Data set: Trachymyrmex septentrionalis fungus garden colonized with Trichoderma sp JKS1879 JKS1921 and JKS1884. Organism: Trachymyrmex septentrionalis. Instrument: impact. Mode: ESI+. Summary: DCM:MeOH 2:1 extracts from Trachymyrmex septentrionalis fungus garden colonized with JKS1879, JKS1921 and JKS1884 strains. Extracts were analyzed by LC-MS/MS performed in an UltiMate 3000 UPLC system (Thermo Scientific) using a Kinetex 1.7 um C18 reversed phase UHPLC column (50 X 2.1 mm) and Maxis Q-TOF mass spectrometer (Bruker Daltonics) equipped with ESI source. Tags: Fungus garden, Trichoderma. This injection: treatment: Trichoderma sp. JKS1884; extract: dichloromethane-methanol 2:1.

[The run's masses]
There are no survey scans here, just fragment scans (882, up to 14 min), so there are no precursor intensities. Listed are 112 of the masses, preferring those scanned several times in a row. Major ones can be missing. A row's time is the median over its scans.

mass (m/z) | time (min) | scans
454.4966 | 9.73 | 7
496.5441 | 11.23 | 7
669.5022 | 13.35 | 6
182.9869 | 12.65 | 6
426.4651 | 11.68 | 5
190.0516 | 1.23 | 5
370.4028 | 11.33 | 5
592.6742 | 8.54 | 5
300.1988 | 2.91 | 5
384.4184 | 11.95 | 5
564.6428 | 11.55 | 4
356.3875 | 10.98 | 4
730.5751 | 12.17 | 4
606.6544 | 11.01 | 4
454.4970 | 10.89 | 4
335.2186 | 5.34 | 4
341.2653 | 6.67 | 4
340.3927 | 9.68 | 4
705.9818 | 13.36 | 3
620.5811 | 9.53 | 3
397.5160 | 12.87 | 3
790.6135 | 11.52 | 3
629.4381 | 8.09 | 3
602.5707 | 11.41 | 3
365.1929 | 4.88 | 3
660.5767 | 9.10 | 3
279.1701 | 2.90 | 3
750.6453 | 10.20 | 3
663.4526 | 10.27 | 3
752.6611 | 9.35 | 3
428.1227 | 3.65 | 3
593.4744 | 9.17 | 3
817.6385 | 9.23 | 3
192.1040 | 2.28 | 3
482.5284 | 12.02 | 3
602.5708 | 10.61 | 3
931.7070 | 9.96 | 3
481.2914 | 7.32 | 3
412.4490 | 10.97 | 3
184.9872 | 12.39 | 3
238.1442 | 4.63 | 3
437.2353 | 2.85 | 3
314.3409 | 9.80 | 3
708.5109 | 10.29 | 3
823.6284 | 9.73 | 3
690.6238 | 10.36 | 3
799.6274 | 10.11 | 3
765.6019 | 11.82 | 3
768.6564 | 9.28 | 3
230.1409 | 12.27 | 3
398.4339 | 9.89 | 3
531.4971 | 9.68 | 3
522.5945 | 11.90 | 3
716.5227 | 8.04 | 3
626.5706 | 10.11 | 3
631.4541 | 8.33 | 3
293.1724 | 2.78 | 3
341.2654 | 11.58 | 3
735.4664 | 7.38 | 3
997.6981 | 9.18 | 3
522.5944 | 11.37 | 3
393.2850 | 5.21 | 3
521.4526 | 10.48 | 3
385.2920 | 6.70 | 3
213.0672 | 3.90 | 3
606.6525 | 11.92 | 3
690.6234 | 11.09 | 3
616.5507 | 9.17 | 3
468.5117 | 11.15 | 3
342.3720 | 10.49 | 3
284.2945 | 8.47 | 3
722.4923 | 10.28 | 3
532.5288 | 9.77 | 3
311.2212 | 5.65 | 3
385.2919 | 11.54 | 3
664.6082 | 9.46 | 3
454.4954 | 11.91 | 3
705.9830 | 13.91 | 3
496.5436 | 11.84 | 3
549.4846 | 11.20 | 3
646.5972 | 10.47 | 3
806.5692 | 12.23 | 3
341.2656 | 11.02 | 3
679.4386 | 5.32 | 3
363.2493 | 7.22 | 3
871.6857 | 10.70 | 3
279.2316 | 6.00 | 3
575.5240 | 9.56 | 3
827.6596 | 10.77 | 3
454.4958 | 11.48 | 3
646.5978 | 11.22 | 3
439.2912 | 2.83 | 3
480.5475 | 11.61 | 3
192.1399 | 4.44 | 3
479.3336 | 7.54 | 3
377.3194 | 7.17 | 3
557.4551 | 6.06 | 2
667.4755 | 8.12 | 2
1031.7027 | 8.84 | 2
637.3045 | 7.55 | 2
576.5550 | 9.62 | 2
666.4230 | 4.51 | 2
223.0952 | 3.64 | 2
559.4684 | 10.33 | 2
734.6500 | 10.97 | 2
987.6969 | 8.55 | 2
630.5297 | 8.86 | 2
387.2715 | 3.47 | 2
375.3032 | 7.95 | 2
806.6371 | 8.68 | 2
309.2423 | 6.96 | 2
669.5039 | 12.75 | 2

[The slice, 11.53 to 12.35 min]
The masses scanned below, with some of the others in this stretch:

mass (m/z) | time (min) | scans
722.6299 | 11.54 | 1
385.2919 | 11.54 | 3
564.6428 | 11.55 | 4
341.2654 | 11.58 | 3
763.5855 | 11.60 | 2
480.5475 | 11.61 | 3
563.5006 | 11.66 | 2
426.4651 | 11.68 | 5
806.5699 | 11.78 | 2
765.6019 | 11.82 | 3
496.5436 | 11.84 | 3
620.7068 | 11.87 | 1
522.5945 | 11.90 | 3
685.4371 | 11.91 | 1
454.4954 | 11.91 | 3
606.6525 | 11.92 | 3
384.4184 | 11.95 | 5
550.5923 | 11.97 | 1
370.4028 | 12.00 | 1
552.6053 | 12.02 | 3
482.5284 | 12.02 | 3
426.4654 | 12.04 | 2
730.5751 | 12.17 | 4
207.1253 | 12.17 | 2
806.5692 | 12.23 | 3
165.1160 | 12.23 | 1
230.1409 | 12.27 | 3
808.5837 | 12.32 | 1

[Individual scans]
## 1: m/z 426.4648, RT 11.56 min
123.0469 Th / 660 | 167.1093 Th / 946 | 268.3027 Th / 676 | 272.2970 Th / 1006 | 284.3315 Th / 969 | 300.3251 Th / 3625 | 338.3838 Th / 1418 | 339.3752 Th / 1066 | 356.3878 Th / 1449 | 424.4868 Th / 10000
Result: Tentative composition C28H60NO+. A better scan would help confirm this. Some main peaks are unassigned, so the spectrum may be mixed.

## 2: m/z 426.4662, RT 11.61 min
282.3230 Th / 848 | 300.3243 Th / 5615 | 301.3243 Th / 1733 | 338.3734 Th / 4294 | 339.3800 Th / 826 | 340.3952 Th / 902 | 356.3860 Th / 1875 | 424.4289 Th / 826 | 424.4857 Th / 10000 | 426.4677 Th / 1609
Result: Tentative composition C28H60NO+. A better scan would help confirm this. Some main peaks are unassigned, so the spectrum may be mixed.

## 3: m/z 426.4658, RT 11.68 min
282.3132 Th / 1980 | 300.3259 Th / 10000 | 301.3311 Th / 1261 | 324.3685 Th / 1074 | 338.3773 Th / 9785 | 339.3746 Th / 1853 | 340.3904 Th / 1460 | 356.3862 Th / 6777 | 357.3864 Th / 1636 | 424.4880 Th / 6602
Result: Tentative composition C28H60NO+. A better scan would help confirm this.

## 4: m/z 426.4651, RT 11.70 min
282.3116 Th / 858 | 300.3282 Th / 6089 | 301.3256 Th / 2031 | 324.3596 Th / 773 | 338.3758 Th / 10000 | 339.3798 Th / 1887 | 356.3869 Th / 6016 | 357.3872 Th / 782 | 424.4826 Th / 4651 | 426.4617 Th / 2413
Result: Tentative composition C28H60NO+. A better scan would help confirm this.

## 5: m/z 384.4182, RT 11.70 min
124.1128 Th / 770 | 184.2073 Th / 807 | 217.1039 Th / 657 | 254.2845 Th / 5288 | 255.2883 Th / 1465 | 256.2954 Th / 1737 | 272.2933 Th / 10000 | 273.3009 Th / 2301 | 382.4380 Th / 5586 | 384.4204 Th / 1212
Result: Tentative composition C25H54NO+.

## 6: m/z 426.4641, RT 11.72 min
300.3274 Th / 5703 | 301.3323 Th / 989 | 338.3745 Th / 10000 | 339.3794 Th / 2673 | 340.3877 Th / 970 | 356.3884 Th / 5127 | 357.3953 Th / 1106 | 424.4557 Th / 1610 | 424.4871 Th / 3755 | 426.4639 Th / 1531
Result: Tentative composition C28H60NO+. A better scan would help confirm this. Some main peaks are unassigned, so the spectrum may be mixed.

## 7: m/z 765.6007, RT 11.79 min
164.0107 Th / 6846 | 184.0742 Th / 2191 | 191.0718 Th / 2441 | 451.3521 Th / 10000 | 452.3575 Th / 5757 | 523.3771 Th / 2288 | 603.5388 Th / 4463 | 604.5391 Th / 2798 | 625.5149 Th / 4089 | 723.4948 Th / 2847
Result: Tentative composition C47H82NaO6+.

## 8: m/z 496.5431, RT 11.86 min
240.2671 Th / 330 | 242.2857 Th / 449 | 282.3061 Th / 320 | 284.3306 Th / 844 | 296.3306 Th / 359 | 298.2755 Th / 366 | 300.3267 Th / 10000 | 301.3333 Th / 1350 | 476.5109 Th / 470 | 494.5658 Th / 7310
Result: Composition C33H70NO+; not identified further. (p = 1.00).
Peak formulas, by exact mass:
300.3267 C19H42NO+ (C14H28 lost)
284.3306 C19H42N+
242.2857 C16H36N+

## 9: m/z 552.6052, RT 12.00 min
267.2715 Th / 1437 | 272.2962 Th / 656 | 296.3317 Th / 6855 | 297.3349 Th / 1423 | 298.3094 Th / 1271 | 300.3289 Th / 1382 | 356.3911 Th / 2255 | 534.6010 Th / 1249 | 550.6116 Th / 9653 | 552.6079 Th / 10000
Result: Tentative composition C37H78NO+. (p = 0.56).
Peak formulas, by exact mass:
552.6079 C37H78NO+ (precursor)
534.6010 C37H76N+ (H2O lost)
356.3911 C23H50NO+ (C14H28 lost)
300.3289 C19H42NO+
296.3317 C20H42N+
272.2962 C17H38NO+
267.2715 C18H35O+

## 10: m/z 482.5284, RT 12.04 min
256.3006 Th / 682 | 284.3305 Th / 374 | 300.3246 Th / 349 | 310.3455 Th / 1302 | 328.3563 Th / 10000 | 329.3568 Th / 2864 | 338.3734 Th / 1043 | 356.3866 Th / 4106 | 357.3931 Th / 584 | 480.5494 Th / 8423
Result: Composition C32H68NO+; not identified further. A better scan would help confirm this.

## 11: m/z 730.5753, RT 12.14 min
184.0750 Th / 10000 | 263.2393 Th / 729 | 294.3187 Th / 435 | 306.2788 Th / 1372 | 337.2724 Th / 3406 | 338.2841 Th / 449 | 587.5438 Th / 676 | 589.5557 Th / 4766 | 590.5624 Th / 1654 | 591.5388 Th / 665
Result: Composition C41H81NO7P+; not identified further. (p = 0.99).
Peak formulas, by exact mass:
591.5388 C38H71O4+ (C3H10NO3P lost)
590.5624 C35H77NO3P+ (C6H4O4 lost)
589.5557 C39H73O3+ (C2H8NO4P lost)
587.5438 C39H71O3+
306.2788 C20H36NO+
294.3187 C20H40N+
263.2393 C18H31O+
184.0750 C5H15NO4P+

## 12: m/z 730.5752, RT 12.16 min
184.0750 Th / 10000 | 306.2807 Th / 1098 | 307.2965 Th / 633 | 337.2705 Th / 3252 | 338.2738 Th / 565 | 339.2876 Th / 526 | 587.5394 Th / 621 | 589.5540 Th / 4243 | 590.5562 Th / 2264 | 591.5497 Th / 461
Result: Composition C41H81NO7P+; not identified further. (p = 0.99).
Peak formulas, by exact mass:
591.5497 C35H76O4P+ (C6H5NO3 lost)
590.5562 C38H72NO3+ (C3H9O4P lost)
306.2807 C20H36NO+
184.0750 C5H15NO4P+

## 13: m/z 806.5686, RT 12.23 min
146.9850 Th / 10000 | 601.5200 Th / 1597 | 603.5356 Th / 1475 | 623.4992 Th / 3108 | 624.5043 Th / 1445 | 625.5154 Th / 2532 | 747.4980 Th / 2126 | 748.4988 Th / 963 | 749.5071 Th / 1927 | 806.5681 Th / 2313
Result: Tentatively the lipid PC 38:6 (C46H80NO8P, [M+H]+). (p = 0.62).
Peak formulas, by exact mass:
806.5681 C46H81NO8P+ (precursor)
749.5071 C42H72NO8P+•
747.4980 C43H72O8P+ (C3H9N lost)
603.5356 C39H71O4+
601.5200 C39H69O4+
146.9850 C4H4O4P+

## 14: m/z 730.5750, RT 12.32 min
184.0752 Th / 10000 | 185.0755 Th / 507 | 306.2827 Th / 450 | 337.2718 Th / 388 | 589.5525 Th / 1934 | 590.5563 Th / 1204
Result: Composition C41H81NO7P+; not identified further. (p = 0.99).
Peak formulas, by exact mass:
590.5563 C38H72NO3+ (C3H9O4P lost)
306.2827 C20H36NO+

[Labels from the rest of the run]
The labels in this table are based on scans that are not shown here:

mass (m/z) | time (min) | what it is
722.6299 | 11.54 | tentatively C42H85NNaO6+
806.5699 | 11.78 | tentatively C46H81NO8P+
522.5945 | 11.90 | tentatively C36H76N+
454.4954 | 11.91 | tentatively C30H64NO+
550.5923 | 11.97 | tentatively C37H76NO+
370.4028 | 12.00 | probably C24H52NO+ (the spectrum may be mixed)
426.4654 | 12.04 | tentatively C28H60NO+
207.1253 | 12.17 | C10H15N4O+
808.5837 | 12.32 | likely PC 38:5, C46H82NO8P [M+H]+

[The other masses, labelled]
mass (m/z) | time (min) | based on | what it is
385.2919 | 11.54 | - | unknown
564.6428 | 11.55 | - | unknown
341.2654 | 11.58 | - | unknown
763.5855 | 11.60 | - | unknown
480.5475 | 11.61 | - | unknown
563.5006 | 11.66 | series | likely a PEG-type polymer or detergent, one of a series 44.026 Da apart in neutral mass
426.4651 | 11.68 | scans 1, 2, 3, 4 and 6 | tentatively C28H60NO+ (the spectrum may be mixed)
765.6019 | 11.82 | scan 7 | tentatively C47H82NaO6+
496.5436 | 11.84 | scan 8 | C33H70NO+
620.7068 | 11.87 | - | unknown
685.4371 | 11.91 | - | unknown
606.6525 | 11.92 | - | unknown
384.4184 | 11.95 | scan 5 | tentatively C25H54NO+
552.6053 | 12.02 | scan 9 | tentatively C37H78NO+
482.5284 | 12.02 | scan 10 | probably C32H68NO+
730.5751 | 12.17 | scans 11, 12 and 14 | C41H81NO7P+
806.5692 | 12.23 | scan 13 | tentatively PC 38:6, C46H80NO8P [M+H]+
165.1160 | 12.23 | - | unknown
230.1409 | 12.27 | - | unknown